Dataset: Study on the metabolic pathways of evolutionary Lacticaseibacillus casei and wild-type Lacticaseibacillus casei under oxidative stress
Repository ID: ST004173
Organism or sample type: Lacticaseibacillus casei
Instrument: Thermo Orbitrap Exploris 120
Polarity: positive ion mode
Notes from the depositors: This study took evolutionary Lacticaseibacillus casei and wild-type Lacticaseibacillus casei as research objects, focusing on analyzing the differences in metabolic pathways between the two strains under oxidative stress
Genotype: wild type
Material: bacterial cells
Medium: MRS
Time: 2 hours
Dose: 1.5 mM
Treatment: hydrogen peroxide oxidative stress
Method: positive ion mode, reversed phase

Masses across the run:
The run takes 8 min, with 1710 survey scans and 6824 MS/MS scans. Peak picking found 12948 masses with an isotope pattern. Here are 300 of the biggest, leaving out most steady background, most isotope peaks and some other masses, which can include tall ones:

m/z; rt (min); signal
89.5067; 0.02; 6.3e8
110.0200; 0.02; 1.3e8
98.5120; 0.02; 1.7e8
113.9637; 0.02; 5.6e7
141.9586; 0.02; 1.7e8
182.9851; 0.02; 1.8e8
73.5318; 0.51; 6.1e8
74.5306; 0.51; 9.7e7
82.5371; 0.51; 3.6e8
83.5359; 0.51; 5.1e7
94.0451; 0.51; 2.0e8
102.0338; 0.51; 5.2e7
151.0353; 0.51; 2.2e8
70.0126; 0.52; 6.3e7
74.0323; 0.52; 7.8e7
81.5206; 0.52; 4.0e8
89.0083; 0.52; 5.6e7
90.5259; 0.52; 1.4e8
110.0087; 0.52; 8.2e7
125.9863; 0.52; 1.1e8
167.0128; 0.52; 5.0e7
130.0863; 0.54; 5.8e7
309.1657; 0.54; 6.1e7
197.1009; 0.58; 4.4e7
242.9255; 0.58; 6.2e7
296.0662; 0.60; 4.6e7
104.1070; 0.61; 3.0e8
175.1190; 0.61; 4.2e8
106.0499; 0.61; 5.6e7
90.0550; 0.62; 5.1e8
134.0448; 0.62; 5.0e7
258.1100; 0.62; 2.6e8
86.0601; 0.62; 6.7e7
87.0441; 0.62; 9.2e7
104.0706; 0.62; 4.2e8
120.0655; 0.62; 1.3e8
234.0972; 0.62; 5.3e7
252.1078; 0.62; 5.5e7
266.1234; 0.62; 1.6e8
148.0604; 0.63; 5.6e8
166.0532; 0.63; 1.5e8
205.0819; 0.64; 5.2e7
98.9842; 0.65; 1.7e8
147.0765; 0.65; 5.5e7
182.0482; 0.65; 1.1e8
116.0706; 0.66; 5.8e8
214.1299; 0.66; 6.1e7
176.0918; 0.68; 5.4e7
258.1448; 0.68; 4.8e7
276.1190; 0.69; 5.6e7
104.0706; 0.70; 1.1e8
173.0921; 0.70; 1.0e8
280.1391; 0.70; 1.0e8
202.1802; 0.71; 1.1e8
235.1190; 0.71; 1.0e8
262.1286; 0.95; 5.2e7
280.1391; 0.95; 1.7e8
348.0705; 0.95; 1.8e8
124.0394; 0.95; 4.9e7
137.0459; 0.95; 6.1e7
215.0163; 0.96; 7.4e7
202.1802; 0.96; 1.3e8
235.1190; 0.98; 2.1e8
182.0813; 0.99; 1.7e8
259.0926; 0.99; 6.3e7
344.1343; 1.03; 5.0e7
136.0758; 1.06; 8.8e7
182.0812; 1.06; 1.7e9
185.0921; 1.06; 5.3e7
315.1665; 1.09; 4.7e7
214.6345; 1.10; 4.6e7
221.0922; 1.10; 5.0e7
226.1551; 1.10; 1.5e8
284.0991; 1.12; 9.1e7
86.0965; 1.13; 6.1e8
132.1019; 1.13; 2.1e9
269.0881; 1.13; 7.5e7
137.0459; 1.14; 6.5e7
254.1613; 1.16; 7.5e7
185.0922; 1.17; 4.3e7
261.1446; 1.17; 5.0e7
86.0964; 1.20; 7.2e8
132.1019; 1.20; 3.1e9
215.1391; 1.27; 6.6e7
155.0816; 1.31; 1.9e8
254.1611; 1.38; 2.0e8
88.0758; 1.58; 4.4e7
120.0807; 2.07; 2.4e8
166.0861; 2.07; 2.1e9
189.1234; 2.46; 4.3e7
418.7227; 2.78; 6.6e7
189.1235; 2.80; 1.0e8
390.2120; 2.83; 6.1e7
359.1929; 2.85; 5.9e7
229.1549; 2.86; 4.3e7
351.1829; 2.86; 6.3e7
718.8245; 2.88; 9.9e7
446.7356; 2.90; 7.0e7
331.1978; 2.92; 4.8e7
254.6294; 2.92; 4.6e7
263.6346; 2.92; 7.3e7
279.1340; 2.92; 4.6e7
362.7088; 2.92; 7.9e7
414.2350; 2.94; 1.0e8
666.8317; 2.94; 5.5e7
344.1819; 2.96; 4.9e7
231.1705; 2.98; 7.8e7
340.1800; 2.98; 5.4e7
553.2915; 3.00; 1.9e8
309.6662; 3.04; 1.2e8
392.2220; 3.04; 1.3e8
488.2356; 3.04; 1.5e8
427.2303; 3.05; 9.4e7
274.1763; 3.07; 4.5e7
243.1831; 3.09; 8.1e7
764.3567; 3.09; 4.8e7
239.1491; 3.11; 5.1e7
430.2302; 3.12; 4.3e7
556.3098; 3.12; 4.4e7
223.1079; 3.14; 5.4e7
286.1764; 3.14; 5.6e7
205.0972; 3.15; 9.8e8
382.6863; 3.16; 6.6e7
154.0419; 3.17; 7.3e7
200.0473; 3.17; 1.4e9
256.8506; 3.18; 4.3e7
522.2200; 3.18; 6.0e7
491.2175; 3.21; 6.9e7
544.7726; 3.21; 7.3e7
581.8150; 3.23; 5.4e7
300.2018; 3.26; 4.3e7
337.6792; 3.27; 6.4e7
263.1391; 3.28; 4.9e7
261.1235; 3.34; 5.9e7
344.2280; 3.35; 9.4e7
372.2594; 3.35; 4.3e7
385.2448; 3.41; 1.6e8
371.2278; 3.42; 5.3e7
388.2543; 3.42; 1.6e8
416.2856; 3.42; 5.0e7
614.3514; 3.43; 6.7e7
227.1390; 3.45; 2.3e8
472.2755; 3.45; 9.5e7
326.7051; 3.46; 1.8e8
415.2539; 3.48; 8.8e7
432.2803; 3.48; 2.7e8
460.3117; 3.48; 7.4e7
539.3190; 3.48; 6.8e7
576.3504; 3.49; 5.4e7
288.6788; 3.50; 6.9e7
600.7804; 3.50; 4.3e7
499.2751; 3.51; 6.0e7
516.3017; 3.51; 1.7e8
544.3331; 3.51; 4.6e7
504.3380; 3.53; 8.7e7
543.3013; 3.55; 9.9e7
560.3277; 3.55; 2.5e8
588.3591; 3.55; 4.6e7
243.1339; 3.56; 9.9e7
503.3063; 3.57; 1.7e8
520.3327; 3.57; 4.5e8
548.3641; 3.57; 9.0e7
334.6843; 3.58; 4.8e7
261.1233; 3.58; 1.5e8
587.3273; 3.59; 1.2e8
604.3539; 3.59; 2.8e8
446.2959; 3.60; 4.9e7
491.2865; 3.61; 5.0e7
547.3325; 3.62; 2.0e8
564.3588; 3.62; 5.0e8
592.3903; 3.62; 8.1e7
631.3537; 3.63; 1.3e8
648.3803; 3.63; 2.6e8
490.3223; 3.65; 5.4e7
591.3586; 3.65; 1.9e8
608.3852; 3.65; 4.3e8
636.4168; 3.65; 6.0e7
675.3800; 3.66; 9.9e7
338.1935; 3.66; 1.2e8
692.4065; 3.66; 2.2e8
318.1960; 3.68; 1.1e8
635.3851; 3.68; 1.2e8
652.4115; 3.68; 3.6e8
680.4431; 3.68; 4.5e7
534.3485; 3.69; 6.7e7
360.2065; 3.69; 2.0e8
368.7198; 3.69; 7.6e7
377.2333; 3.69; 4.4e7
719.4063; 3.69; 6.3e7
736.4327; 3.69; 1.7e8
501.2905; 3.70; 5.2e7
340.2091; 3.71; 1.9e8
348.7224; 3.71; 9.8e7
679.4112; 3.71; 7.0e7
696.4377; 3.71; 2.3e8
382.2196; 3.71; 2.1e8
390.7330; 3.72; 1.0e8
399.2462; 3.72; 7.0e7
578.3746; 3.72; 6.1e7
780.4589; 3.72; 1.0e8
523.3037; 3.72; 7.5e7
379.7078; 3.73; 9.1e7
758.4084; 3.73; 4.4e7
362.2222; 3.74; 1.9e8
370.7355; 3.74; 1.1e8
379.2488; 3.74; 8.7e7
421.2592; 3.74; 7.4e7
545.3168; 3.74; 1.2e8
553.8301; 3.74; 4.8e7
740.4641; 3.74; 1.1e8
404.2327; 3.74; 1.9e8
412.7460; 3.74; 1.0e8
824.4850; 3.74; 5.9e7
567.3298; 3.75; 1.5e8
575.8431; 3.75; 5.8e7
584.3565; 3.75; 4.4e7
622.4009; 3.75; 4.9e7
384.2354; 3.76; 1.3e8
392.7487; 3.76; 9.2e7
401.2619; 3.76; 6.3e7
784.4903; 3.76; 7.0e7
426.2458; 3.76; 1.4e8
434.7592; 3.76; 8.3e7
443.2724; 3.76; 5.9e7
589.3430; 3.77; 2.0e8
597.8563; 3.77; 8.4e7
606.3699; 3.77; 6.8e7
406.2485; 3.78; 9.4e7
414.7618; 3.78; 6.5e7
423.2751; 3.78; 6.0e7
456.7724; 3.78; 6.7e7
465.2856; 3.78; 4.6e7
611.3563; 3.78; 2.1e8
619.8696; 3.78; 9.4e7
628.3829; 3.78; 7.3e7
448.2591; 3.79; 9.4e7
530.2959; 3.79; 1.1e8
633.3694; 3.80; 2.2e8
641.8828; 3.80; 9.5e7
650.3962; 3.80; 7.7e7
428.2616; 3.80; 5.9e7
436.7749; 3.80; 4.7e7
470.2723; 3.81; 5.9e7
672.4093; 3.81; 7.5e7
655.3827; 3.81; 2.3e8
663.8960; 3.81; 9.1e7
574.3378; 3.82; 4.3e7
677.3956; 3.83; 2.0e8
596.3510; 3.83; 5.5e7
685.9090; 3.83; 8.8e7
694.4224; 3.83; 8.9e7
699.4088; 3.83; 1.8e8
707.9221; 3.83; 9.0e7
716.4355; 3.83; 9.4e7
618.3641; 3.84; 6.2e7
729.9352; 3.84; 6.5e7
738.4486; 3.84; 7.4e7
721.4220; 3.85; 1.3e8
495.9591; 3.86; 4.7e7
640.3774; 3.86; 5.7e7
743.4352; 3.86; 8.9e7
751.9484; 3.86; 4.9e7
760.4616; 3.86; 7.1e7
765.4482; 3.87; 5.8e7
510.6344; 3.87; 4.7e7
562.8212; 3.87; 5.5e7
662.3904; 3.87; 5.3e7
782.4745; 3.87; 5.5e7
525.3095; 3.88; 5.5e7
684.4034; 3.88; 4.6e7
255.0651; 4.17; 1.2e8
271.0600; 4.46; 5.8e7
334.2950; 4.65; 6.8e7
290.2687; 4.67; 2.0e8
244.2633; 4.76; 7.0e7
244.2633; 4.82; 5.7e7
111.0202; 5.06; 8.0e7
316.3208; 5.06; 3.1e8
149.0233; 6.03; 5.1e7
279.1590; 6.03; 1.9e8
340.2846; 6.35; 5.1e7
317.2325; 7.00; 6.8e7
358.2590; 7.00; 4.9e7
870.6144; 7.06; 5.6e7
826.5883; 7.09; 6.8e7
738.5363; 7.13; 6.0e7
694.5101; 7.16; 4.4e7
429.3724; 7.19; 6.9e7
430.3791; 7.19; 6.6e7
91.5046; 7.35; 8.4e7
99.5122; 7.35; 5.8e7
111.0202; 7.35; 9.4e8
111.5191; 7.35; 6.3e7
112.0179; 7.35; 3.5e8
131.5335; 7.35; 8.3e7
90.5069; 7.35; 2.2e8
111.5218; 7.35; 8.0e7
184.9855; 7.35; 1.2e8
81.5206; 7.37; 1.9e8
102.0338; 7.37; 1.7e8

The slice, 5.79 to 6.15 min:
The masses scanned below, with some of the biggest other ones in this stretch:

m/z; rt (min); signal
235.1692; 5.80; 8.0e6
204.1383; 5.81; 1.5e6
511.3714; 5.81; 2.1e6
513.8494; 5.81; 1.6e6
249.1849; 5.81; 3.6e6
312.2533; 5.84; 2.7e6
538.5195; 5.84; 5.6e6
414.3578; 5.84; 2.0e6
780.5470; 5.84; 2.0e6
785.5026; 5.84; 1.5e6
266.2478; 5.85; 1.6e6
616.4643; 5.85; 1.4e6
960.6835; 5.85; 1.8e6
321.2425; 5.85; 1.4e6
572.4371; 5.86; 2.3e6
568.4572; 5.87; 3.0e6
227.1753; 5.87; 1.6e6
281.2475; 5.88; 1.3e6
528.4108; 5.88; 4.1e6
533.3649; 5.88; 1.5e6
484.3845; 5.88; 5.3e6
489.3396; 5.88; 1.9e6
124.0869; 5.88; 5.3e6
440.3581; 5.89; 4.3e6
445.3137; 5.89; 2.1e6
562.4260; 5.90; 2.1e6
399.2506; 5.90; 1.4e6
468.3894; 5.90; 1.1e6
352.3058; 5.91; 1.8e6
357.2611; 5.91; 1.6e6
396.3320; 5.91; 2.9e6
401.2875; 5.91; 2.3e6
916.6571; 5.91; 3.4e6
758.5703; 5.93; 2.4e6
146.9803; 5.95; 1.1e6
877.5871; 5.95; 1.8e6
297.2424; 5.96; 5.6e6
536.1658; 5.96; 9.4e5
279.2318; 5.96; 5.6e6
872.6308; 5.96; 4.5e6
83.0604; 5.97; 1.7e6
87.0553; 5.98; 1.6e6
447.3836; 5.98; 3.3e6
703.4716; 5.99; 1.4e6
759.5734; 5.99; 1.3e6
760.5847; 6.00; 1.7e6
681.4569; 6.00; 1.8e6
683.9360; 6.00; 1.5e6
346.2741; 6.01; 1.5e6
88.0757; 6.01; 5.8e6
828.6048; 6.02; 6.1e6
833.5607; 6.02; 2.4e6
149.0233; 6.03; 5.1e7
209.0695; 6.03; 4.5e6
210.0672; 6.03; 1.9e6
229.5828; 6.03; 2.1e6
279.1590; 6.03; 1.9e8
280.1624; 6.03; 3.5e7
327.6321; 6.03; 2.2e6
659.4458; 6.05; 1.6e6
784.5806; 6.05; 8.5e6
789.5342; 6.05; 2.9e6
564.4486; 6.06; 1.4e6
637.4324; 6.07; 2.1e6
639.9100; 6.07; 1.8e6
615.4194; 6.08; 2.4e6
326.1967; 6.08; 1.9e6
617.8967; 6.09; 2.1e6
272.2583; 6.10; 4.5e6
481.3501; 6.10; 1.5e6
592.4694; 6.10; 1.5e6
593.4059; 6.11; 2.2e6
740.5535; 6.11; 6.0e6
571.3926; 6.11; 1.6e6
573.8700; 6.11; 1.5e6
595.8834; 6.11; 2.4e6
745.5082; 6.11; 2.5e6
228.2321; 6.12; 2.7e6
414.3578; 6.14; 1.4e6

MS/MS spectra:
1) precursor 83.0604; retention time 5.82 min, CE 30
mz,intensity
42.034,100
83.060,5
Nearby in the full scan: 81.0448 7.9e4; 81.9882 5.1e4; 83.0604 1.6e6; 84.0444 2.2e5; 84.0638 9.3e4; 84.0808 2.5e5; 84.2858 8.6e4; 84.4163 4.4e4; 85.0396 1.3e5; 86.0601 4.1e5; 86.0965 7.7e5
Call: Ion formula C4H7N2+; adduct and structure open. Estimated probability 0.99.
Fragment ions: 83.060 C4H7N2+ (precursor); 42.034 C2H4N+ (C2H3N lost)

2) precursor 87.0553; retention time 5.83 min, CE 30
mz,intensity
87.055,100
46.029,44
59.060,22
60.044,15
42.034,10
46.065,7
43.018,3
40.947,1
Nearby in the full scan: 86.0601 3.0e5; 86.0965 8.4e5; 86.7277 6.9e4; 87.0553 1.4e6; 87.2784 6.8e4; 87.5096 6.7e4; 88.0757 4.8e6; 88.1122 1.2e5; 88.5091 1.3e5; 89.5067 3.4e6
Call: Ion formula C3H7N2O+; adduct and structure open. Estimated probability 1.00.
Fragment ions: 87.055 C3H7N2O+ (precursor); 60.044 C2H6NO+ (HCN lost); 59.060 C2H7N2+ (CO lost); 46.029 CH4NO+ (C2H3N lost); 43.018 C2H3O+ (CH4N2 lost); 42.034 C2H4N+ (CH3NO lost)

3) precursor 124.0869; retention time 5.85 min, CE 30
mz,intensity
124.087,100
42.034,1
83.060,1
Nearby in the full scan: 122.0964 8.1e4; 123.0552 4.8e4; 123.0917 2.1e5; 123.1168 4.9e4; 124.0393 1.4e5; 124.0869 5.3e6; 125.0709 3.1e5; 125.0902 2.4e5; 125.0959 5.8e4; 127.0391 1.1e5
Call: Ion formula C6H10N3+; adduct and structure open. Estimated probability 0.98.
Fragment ions: 124.087 C6H10N3+ (precursor); 83.060 C4H7N2+ (C2H3N lost); 42.034 C2H4N+ (C4H6N2 lost)

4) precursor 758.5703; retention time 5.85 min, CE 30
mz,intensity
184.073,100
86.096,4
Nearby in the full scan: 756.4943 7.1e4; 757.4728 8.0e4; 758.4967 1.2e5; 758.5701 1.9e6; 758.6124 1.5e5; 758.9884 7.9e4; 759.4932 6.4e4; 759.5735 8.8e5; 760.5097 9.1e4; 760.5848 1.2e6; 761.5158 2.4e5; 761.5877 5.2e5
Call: Lipid: PC 34:2 (C42H80NO8P, [M+H]+).
Fragment ions: 184.073 C5H15NO4P+

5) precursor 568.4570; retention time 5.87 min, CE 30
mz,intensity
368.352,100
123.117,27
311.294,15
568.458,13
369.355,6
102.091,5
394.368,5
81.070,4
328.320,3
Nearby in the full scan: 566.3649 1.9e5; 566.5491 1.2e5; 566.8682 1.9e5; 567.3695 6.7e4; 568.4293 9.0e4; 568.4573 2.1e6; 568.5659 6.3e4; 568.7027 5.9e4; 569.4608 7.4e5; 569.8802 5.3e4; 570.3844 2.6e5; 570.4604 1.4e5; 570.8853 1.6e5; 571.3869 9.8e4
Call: Ion formula C33H62NO6+; adduct and structure open. Estimated probability 0.99.
Fragment ions: 568.458 C33H62NO6+ (precursor); 394.368 C25H48NO2+ (C8H14O4 lost); 368.352 C23H46NO2+; 311.294 C20H39O2+; 123.117 C9H15+; 102.091 C5H12NO+; 81.070 C6H9+

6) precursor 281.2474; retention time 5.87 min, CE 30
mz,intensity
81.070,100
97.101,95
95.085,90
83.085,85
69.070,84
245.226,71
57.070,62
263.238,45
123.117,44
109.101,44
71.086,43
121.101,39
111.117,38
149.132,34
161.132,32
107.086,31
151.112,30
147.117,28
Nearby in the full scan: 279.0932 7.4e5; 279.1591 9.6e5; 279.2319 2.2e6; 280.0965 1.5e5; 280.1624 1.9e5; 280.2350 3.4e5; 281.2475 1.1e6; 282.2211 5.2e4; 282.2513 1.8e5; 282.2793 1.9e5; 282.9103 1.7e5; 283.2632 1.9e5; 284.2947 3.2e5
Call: Ion formula C18H33O2+; adduct and structure open. Estimated probability 1.00. Likely class: Fatty Acyls.
Fragment ions: 263.238 C18H31O+ (H2O lost); 245.226 C18H29+ (2 H2O lost); 151.112 C10H15O+ (C8H18O lost); 149.132 C11H17+ (C7H16O2 lost); 147.117 C11H15+; 123.117 C9H15+ (C9H18O2 lost); 121.101 C9H13+ (C9H20O2 lost); 111.117 C8H15+ (C10H18O2 lost); 109.101 C8H13+ (C10H20O2 lost); 107.086 C8H11+ (C10H22O2 lost); 97.101 C7H13+ (C11H20O2 lost); 95.085 C7H11+ (C11H22O2 lost); 83.085 C6H11+ (C12H22O2 lost); 81.070 C6H9+; 71.086 C5H11+; 69.070 C5H9+; 57.070 C4H9+

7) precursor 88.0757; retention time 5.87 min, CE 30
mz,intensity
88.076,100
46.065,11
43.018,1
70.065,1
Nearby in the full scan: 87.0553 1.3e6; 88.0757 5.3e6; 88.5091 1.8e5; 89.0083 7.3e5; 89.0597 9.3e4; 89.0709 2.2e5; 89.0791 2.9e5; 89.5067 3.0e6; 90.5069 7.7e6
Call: C4H10NO+; most likely C4H9NO as [M+H]+. No structure assigned. Estimated probability 0.99.
Chance of each structure for C4H9NO [M+H]+: Dimethylacetamide, CC(=O)N(C)C: 0.37; N-ethylacetamide, CCNC(C)=O: 0.11; none of these: 0.52
Fragment ions: 88.076 C4H10NO+ (precursor); 70.065 C4H8N+ (H2O lost); 46.065 C2H8N+ (C2H2O lost); 43.018 C2H3O+ (C2H7N lost)

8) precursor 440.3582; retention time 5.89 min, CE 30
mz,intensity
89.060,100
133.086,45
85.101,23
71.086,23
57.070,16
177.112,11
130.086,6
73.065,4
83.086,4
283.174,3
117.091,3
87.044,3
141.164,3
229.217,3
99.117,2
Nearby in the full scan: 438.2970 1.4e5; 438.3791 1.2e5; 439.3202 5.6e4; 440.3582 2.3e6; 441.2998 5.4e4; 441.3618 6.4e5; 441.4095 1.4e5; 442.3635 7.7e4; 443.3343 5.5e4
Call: [M+NH4]+ of C22H46O7; a weak lead is CCCCCCCCCCOCCOCCOCCOCCOCCOCCO or something close to it. Estimated probability 0.64.
Fragment ions: 177.112 C8H17O4+; 133.086 C6H13O3+; 89.060 C4H9O2+; 85.101 C6H13+; 73.065 C4H9O+; 71.086 C5H11+; 57.070 C4H9+

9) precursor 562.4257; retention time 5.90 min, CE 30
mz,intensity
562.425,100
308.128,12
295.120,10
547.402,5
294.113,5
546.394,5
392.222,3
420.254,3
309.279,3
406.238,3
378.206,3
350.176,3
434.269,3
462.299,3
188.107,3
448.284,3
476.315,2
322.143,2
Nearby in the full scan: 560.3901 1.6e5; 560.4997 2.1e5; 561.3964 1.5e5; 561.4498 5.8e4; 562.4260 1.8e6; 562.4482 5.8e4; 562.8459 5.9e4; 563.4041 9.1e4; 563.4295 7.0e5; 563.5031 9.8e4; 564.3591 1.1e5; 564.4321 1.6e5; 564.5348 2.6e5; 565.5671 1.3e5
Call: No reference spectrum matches. No formula scored well.

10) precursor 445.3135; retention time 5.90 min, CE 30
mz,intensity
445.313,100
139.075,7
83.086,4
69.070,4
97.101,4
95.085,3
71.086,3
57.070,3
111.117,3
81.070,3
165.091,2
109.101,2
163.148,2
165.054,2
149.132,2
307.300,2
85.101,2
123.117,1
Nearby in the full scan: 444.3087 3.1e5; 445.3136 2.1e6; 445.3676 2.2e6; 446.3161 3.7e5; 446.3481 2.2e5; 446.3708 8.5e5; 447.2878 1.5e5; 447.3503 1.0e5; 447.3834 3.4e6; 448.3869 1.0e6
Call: Comes out with scan 8, and together they fit one molecule, C22H46O7, as [M+NH4]+ there and [M+Na]+ here. [M+Na]+ of C22H46O7; a weak lead is CCCCCCCCCCOCCOCCOCCOCCOCCOCCO or something close to it. This ion alone may not settle the call. Estimated probability 0.58. The spectrum may be mixed.
Fragment ions: 445.313 C22H46NaO7+ (precursor); 307.300 C21H39O+; 165.091 C10H13O2+; 163.148 C12H19+; 149.132 C11H17+; 139.075 C8H11O2+; 123.117 C9H15+; 111.117 C8H15+; 109.101 C8H13+; 97.101 C7H13+; 95.085 C7H11+; 85.101 C6H13+; 83.086 C6H11+; 81.070 C6H9+; 71.086 C5H11+; 69.070 C5H9+; 57.070 C4H9+

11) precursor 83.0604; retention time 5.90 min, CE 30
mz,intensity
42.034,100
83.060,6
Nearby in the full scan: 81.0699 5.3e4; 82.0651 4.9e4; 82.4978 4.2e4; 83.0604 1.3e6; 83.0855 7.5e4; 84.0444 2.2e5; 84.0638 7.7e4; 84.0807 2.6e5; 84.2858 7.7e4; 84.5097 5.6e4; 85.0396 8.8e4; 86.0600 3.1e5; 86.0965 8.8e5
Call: Ion formula C4H7N2+; adduct and structure open. Estimated probability 0.99.
Fragment ions: 83.060 C4H7N2+ (precursor); 42.034 C2H4N+ (C2H3N lost)

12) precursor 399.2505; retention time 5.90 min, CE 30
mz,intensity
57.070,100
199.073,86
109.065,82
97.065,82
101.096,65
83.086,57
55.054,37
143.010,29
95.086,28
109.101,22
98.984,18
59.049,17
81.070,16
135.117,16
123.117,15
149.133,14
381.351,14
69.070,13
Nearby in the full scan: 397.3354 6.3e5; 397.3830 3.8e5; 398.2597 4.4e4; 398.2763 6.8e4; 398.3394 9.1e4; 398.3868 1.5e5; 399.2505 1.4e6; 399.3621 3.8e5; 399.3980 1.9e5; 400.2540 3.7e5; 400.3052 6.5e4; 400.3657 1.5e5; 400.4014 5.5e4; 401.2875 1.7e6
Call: Tentatively Tri(butoxyethyl)phosphate, CCCCOCCOP(=O)(OCCOCCCC)OCCOCCCC (C18H39O7P, [M+H]+). Estimated probability 0.65.
Chance of each structure for C18H39O7P [M+H]+: Tri(butoxyethyl)phosphate, CCCCOCCOP(=O)(OCCOCCCC)OCCOCCCC: 0.65; tris[2-(2-methylpropoxy)ethyl] phosphate, CC(C)COCCOP(=O)(OCCOCC(C)C)OCCOCC(C)C: 0.03; tris(2-butan-2-yloxyethyl) phosphate, CCC(C)OCCOP(=O)(OCCOC(C)CC)OCCOC(C)CC: 0.03; none of these: 0.29
Fragment ions: 199.073 C6H16O5P+; 149.133 C11H17+; 143.010 C2H8O5P+; 135.117 C10H15+; 123.117 C9H15+; 109.101 C8H13+; 109.065 C7H9O+; 101.096 C6H13O+; 98.984 H4O4P+; 97.065 C6H9O+; 95.086 C7H11+; 83.086 C6H11+; 81.070 C6H9+; 69.070 C5H9+; 59.049 C3H7O+; 57.070 C4H9+; 55.054 C4H7+

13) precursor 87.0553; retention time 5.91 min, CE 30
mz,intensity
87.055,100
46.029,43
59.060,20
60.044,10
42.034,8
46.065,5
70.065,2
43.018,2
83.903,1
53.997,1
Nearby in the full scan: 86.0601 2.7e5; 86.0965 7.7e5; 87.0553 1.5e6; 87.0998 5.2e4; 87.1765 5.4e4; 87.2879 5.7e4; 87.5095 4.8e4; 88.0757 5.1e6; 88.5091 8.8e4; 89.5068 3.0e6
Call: Ion formula C3H7N2O+; adduct and structure open. Estimated probability 1.00.
Fragment ions: 87.055 C3H7N2O+ (precursor); 60.044 C2H6NO+ (HCN lost); 59.060 C2H7N2+ (CO lost); 46.029 CH4NO+ (C2H3N lost); 43.018 C2H3O+ (CH4N2 lost); 42.034 C2H4N+ (CH3NO lost)

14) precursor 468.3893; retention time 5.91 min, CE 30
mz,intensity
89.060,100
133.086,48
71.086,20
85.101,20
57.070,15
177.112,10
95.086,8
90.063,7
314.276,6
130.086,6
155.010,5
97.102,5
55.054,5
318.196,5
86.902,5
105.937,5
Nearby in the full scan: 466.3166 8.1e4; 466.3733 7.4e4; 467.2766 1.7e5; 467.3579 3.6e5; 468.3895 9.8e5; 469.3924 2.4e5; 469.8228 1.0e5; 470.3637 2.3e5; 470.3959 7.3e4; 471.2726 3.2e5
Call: [M+NH4]+ of C24H50O7; a weak lead is Hexaethylene glycol monododecyl ether, CCCCCCCCCCCCOCCOCCOCCOCCOCCOCCO or something close to it. Estimated probability 0.52. Likely class: Organooxygen compounds.
Chance of each structure for C24H50O7 [M+NH4]+: Hexaethylene glycol monododecyl ether, CCCCCCCCCCCCOCCOCCOCCOCCOCCOCCO: 0.33; none of these: 0.67
Fragment ions: 97.102 C7H13+; 95.086 C7H11+; 85.101 C6H13+; 71.086 C5H11+; 57.070 C4H9+; 55.054 C4H7+

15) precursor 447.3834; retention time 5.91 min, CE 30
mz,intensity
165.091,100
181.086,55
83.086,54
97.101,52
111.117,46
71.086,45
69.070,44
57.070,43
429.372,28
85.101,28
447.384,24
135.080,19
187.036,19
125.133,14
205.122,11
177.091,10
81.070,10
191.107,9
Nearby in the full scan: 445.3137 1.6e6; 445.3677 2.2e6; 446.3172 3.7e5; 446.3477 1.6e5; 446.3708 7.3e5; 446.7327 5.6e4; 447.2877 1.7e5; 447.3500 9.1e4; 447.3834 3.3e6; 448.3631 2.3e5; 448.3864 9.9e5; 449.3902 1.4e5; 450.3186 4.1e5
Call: Level 3: related to the [M+H]+ ion of alpha-TOCHOPHERYL ACETATE, CC(=O)Oc1c(C)c(C)c2c(c1C)CCC(C)(CCCC(C)CCCC(C)CCCC(C)C)O2, with -C2H2 (-26.0157 Da). 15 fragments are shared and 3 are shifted. Formula C29H50O3, [M+H]+. The scaffold is a hypothesis.
Fragment ions: 447.384 C29H51O3+ (precursor); 181.086 C10H13O3+; 165.091 C10H13O2+; 135.080 C9H11O+; 111.117 C8H15+; 97.101 C7H13+; 85.101 C6H13+; 83.086 C6H11+; 81.070 C6H9+; 71.086 C5H11+; 69.070 C5H9+; 57.070 C4H9+

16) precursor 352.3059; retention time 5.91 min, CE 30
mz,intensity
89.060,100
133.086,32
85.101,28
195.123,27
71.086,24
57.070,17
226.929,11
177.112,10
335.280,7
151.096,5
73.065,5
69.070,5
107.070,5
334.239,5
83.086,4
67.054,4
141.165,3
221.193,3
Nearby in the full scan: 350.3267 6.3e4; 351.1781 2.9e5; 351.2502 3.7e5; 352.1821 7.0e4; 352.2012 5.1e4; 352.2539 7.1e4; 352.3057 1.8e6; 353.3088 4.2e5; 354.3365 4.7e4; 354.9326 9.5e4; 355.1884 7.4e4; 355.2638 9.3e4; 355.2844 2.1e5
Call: C18H42NO5+; most likely C18H38O5 as [M+NH4]+. No structure assigned. Estimated probability 0.95. Likely class: Organooxygen compounds.
Chance of each structure for C18H38O5 [M+NH4]+: 2-[2-[2-(2-decoxyethoxy)ethoxy]ethoxy]ethanol, CCCCCCCCCCOCCOCCOCCOCCO: 0.37; 2-[2-[2-[2-(8-methylnonoxy)ethoxy]ethoxy]ethoxy]ethanol, CC(C)CCCCCCCOCCOCCOCCOCCO: 0.05; none of these: 0.58
Fragment ions: 335.280 C18H39O5+ (NH3 lost); 195.123 C8H19O5+ (C10H23N lost); 151.096 C6H15O4+; 107.070 C4H11O3+; 85.101 C6H13+; 83.086 C6H11+; 73.065 C4H9O+; 71.086 C5H11+; 69.070 C5H9+; 67.054 C5H7+; 57.070 C4H9+

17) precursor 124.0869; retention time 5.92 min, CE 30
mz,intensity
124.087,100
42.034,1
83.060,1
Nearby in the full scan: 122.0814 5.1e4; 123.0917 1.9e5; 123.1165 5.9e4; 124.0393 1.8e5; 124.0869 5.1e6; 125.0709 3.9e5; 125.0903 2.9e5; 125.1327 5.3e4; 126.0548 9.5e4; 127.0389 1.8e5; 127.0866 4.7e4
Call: Ion formula C6H10N3+; adduct and structure open. Estimated probability 0.98.
Fragment ions: 124.087 C6H10N3+ (precursor); 83.060 C4H7N2+ (C2H3N lost); 42.034 C2H4N+ (C4H6N2 lost)

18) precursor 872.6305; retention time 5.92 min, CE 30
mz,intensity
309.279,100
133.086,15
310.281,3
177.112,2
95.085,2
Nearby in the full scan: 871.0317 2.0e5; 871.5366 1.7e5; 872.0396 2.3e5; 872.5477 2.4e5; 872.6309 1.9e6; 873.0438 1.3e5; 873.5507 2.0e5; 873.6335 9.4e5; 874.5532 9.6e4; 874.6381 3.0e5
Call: C44H90NO15+; most likely C44H86O15 as [M+NH4]+. No structure assigned. Estimated probability 0.91.
Chance of each structure for C44H86O15 [M+NH4]+: CCCCCCCCC=CCCCCCCCC(=O)OCCOCCOCCOCCOCCOCCOCCOCCOCCOCCOCCOCCOCCO (in silico): 0.20; none of these: 0.80
Fragment ions: 309.279 C20H37O2+; 133.086 C6H13O3+

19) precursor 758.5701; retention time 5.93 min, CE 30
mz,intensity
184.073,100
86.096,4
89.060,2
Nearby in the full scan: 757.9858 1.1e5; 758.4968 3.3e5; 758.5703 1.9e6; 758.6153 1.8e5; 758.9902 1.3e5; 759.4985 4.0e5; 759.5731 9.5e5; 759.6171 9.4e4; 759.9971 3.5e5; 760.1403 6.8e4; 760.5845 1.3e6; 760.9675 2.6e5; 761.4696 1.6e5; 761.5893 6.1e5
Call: PC 34:2, C42H80NO8P, [M+H]+; phosphatidylcholine by its class-specific fragments. Only the total of carbons and double bonds is known.
Fragment ions: 184.073 C5H15NO4P+

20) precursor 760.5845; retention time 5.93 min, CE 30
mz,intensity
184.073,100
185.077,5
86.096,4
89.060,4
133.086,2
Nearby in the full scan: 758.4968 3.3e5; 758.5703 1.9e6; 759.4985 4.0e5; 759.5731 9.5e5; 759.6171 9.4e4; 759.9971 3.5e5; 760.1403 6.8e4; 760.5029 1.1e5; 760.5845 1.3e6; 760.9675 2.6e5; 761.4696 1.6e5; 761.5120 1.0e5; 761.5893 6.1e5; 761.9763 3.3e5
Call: Lipid: PC 34:1 (C42H82NO8P, [M+H]+).
Fragment ions: 184.073 C5H15NO4P+

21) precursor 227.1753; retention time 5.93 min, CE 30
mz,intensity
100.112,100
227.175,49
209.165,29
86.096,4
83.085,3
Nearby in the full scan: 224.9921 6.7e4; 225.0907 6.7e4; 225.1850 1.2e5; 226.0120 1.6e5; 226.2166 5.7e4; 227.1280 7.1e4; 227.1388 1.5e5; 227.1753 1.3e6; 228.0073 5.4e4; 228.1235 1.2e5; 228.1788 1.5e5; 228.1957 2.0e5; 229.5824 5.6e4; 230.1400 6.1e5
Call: Ion formula C12H23N2O2+; adduct and structure open. Estimated probability 1.00.
Fragment ions: 227.175 C12H23N2O2+ (precursor); 209.165 C12H21N2O+ (H2O lost); 100.112 C6H14N+ (C6H9NO2 lost)

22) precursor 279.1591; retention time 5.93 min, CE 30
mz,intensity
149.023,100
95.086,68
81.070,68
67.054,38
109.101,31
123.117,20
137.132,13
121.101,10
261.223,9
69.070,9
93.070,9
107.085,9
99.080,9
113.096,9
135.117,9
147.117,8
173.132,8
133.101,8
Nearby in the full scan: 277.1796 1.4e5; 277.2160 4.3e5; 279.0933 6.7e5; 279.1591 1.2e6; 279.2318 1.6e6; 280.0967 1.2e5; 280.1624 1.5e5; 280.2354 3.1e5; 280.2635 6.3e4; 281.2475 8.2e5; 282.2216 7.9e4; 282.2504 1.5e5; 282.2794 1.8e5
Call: C16H23O4+; most likely C16H22O4 as [M+H]+. No structure assigned. Estimated probability 0.98.
Fragment ions: 173.132 C13H17+ (C3H6O4 lost); 149.023 C8H5O3+ (C8H18O lost); 147.117 C11H15+ (C5H8O4 lost); 137.132 C10H17+ (C6H6O4 lost); 135.117 C10H15+ (C6H8O4 lost); 133.101 C10H13+ (C6H10O4 lost); 123.117 C9H15+ (C7H8O4 lost); 121.101 C9H13+ (C7H10O4 lost); 113.096 C7H13O+ (C9H10O3 lost); 109.101 C8H13+ (C8H10O4 lost); 107.085 C8H11+ (C8H12O4 lost); 99.080 C6H11O+ (C10H12O3 lost); 95.086 C7H11+ (C9H12O4 lost); 93.070 C7H9+ (C9H14O4 lost); 81.070 C6H9+ (C10H14O4 lost); 69.070 C5H9+; 67.054 C5H7+

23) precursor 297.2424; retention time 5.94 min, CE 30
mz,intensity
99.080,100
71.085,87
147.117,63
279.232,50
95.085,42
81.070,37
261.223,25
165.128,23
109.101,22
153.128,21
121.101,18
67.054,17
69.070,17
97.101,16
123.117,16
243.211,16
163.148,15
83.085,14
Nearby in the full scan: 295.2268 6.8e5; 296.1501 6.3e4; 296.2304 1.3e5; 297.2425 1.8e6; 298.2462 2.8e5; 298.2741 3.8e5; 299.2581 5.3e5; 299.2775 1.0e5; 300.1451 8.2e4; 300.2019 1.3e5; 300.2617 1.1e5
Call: Ion formula C18H33O3+; adduct and structure open. Estimated probability 1.00.
Fragment ions: 279.232 C18H31O2+ (H2O lost); 243.211 C18H27+ (3 H2O lost); 165.128 C11H17O+ (C7H16O2 lost); 163.148 C12H19+ (C6H14O3 lost); 153.128 C10H17O+ (C8H16O2 lost); 147.117 C11H15+; 123.117 C9H15+ (C9H18O3 lost); 121.101 C9H13+ (C9H20O3 lost); 109.101 C8H13+ (C10H20O3 lost); 99.080 C6H11O+ (C12H22O2 lost); 97.101 C7H13+; 95.085 C7H11+; 83.085 C6H11+; 81.070 C6H9+; 71.085 C5H11+; 69.070 C5H9+; 67.054 C5H7+

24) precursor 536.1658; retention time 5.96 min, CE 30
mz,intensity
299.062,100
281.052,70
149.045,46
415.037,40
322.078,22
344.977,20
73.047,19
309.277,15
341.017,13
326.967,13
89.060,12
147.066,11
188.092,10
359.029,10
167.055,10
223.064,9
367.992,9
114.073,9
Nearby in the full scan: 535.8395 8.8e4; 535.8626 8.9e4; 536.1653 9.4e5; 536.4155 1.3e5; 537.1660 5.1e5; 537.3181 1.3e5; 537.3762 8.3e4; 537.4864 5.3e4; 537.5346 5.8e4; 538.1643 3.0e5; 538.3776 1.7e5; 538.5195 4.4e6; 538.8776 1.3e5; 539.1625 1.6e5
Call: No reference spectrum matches. No formula scored well. Fragments with one fitting formula: 149.045 C5H9O5+, 147.066 C6H11O4+, 89.060 C4H9O2+.

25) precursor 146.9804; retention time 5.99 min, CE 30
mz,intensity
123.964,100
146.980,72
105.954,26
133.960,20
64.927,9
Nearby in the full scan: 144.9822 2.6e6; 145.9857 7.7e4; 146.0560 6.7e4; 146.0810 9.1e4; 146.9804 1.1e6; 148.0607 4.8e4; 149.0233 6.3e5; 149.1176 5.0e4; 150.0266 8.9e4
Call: Reads as inorganic or metal-containing ion. Estimated probability 0.80.

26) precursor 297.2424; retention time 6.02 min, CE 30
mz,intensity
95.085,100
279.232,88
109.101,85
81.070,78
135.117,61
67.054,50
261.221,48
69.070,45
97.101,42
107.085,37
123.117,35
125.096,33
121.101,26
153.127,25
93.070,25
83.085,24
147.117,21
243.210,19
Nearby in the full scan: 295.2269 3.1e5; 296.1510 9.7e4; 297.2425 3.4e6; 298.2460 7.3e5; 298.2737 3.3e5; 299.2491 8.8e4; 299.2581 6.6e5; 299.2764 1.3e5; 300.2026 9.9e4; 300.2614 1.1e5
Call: A weak lead: FA 18:1;O2, C18H34O4, [M+H-H2O]+. Estimated probability 0.54.
Fragment ions: 279.232 C18H31O2+ (H2O lost); 261.221 C18H29O+ (2 H2O lost); 243.210 C18H27+ (3 H2O lost); 153.127 C10H17O+ (C8H16O2 lost); 147.117 C11H15+; 135.117 C10H15+ (C8H18O3 lost); 125.096 C8H13O+ (C10H20O2 lost); 123.117 C9H15+ (C9H18O3 lost); 121.101 C9H13+ (C9H20O3 lost); 109.101 C8H13+ (C10H20O3 lost); 107.085 C8H11+ (C10H22O3 lost); 97.101 C7H13+; 95.085 C7H11+; 93.070 C7H9+; 83.085 C6H11+; 81.070 C6H9+; 69.070 C5H9+; 67.054 C5H7+

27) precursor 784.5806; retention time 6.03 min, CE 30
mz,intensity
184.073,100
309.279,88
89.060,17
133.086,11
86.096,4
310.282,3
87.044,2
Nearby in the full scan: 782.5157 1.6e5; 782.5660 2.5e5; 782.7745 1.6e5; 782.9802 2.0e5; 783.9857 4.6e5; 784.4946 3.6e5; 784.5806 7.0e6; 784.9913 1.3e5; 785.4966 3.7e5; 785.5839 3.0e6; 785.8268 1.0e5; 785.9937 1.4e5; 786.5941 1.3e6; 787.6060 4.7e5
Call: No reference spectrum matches. No formula scored well. Fragments with one fitting formula: 133.086 C6H13O3+, 89.060 C4H9O2+. Commonly read as 89.060 (polyethylene glycol unit), though other structures fit.

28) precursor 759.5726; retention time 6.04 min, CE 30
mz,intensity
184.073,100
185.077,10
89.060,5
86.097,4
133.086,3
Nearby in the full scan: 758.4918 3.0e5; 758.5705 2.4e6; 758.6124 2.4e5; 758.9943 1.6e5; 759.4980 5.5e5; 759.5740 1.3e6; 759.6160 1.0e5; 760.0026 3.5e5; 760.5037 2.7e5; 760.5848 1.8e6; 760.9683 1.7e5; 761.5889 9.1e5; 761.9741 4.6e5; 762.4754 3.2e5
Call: A weak lead: PC 34:2, C42H80NO8P, [M+H]+. The selected precursor is its M+1 isotope peak. Estimated probability 0.50.

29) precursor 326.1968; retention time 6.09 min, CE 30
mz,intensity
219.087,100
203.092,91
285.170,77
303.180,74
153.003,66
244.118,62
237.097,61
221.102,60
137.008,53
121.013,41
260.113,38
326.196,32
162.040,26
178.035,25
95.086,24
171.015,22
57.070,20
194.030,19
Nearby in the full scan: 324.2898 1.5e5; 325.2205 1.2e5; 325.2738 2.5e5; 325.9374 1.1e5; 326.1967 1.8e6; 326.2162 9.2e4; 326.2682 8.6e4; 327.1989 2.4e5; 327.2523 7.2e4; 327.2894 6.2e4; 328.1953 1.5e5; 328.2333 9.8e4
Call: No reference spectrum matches. No formula scored well. Fragments with one fitting formula: 95.086 C7H11+, 57.070 C4H9+.

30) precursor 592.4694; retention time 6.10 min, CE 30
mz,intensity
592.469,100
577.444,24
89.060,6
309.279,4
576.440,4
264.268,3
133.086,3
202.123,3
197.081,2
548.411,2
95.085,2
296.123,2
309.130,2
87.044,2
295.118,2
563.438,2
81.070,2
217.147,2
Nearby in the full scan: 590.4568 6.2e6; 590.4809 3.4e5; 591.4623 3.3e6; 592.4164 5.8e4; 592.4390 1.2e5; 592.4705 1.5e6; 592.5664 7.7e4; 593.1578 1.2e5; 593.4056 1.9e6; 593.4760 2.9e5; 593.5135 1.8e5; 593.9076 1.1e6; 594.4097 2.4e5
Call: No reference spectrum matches. No formula scored well. Fragments with one fitting formula: 133.086 C6H13O3+, 95.085 C7H11+, 89.060 C4H9O2+, 87.044 C4H7O2+, 81.070 C6H9+. Commonly read as 89.060 (polyethylene glycol unit), though other structures fit.

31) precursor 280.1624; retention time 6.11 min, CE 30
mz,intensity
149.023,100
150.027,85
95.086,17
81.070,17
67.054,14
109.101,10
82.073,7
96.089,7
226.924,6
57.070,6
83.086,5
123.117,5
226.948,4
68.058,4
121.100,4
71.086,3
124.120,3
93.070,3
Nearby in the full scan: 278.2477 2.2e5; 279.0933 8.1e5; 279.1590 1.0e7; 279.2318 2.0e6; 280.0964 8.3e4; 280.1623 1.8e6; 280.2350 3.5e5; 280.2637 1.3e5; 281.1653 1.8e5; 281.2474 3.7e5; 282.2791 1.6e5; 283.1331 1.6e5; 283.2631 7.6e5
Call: [M+H]+ of C16H22O4; a weak lead is Dibutyl phthalate, CCCCOC(=O)c1ccccc1C(=O)OCCCC or something close to it. The selected precursor is its M+1 isotope peak. Estimated probability 0.62.

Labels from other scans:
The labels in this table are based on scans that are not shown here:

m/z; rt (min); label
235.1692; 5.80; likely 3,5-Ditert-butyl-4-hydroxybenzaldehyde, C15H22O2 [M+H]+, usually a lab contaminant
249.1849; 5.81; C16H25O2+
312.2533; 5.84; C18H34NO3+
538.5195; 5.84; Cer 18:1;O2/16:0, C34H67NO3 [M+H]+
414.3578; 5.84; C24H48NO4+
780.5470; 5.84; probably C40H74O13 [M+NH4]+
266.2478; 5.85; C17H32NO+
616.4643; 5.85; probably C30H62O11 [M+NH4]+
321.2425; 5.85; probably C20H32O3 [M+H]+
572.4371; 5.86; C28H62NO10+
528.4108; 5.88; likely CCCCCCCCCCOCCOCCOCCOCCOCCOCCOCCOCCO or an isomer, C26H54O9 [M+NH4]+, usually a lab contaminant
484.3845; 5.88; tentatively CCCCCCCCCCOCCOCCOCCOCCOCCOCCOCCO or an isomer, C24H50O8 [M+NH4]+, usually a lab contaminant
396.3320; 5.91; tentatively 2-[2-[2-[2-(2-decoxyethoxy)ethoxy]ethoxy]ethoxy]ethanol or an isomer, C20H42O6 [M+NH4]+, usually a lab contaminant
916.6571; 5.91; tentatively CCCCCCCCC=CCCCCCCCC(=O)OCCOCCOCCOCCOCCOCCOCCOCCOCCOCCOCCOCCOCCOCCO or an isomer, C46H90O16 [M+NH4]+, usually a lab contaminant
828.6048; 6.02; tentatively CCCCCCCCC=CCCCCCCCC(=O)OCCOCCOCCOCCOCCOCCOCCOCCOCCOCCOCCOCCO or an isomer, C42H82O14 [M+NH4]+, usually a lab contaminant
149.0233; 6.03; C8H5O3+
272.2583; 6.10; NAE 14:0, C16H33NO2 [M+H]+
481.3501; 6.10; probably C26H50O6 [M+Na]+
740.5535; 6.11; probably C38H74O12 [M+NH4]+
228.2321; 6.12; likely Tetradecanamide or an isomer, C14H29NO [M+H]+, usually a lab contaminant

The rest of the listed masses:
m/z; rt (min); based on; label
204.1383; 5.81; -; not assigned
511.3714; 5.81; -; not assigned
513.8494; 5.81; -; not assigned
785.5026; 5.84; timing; probably [M+Na]+ of the molecule that gives 780.5470 (C40H74O13)
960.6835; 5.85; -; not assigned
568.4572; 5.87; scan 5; C33H62NO6+
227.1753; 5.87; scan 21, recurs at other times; C12H23N2O2+ (perhaps background, or a peak's tail)
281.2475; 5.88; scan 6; C18H33O2+
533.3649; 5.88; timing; probably [M+Na]+ of the molecule that gives 528.4108 (likely CCCCCCCCCCOCCOCCOCCOCCOCCOCCOCCOCCO or an isomer), usually a lab contaminant
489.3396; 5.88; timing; probably [M+Na]+ of the molecule that gives 484.3845 (tentatively CCCCCCCCCCOCCOCCOCCOCCOCCOCCOCCO or an isomer), usually a lab contaminant
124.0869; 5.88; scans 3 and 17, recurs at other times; C6H10N3+ (perhaps background, or a peak's tail)
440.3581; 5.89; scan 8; tentatively CCCCCCCCCCOCCOCCOCCOCCOCCOCCO or an isomer, C22H46O7 [M+NH4]+, usually a lab contaminant
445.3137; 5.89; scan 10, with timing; probably [M+Na]+ of the molecule that gives 440.3581 (tentatively CCCCCCCCCCOCCOCCOCCOCCOCCOCCO or an isomer), usually a lab contaminant
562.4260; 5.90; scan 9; not assigned
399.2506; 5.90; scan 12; tentatively Tri(butoxyethyl)phosphate, C18H39O7P [M+H]+, usually a lab contaminant
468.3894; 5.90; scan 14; tentatively Hexaethylene glycol monododecyl ether or an isomer, C24H50O7 [M+NH4]+, usually a lab contaminant
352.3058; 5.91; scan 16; probably C18H38O5 [M+NH4]+
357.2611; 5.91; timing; probably [M+Na]+ of the molecule that gives 352.3058 (C18H38O5)
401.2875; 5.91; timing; probably [M+Na]+ of the molecule that gives 396.3320 (C20H42O6), usually a lab contaminant
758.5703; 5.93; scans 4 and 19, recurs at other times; PC 34:2, C42H80NO8P [M+H]+ (perhaps background, or a peak's tail)
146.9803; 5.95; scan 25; probably an inorganic or metal-containing ion
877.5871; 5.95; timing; probably [M+Na]+ of the molecule that gives 872.6308 (C44H86O15)
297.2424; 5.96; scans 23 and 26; tentatively FA 18:1;O2, C18H34O4 [M+H-H2O]+
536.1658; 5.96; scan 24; not assigned
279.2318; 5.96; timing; probably [M+H-2H2O]+ of the molecule that gives 297.2424 (tentatively FA 18:1;O2)
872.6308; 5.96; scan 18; probably C44H86O15 [M+NH4]+
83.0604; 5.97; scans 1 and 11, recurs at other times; C4H7N2+ (perhaps background, or a peak's tail)
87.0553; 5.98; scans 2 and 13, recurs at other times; C3H7N2O+ (perhaps background, or a peak's tail)
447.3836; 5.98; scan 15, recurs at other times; probably C29H50O3 [M+H]+ (perhaps background, or a peak's tail)
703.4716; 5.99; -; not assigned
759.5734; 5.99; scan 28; perhaps an isotope peak of C42H81NO8P+
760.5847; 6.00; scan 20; PC 34:1, C42H82NO8P [M+H]+
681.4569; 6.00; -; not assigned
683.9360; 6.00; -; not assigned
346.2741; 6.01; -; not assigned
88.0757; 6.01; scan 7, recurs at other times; probably C4H9NO [M+H]+ (perhaps background, or a peak's tail)
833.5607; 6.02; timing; probably [M+Na]+ of the molecule that gives 828.6048 (C42H82O14), usually a lab contaminant
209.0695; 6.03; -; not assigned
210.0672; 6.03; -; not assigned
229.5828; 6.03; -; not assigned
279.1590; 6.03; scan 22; probably C16H22O4 [M+H]+
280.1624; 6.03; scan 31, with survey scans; probably an isotope peak of 279.1590
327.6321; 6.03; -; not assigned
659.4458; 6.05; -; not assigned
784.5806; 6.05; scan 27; not assigned
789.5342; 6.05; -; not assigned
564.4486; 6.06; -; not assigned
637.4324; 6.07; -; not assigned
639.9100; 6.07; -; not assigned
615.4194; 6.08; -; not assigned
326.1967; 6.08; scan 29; not assigned
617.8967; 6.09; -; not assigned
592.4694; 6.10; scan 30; not assigned
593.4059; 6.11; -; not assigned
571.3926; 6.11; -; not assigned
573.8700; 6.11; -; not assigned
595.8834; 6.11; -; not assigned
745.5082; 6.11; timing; probably [M+Na]+ of the molecule that gives 740.5535 (C38H74O12)
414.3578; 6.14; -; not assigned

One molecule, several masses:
- At 5.84 min, 2 masses probably come from one molecule, C40H74O13: 780.5470 [M+NH4]+ and 785.5026 [M+Na]+.
- At 5.88 min, 2 masses probably come from one molecule, likely CCCCCCCCCCOCCOCCOCCOCCOCCOCCOCCOCCO or an isomer (C26H54O9), usually a lab contaminant: 528.4108 [M+NH4]+ and 533.3649 [M+Na]+.
- At 5.88 min, 2 masses probably come from one molecule, tentatively CCCCCCCCCCOCCOCCOCCOCCOCCOCCOCCO or an isomer (C24H50O8), usually a lab contaminant: 484.3845 [M+NH4]+ and 489.3396 [M+Na]+.
- At 5.89 min, 2 masses probably come from one molecule, tentatively CCCCCCCCCCOCCOCCOCCOCCOCCOCCO or an isomer (C22H46O7), usually a lab contaminant: 440.3581 [M+NH4]+ and 445.3137 [M+Na]+.
- At 5.91 min, 2 masses probably come from one molecule, tentatively 2-[2-[2-[2-(2-decoxyethoxy)ethoxy]ethoxy]ethoxy]ethanol or an isomer (C20H42O6), usually a lab contaminant: 396.3320 [M+NH4]+ and 401.2875 [M+Na]+.
- At 5.91 min, 2 masses probably come from one molecule, C18H38O5: 352.3058 [M+NH4]+ and 357.2611 [M+Na]+.
- At 5.96 min, 2 masses probably come from one molecule, tentatively FA 18:1;O2 (C18H34O4): 297.2424 [M+H-H2O]+ and 279.2318 [M+H-2H2O]+.
- At 5.96 min, 2 masses probably come from one molecule, C44H86O15: 872.6308 [M+NH4]+ and 877.5871 [M+Na]+.
- At 6.02 min, 2 masses probably come from one molecule, tentatively CCCCCCCCC=CCCCCCCCC(=O)OCCOCCOCCOCCOCCOCCOCCOCCOCCOCCOCCOCCO or an isomer (C42H82O14), usually a lab contaminant: 828.6048 [M+NH4]+ and 833.5607 [M+Na]+.
- At 6.11 min, 2 masses probably come from one molecule, C38H74O12: 740.5535 [M+NH4]+ and 745.5082 [M+Na]+.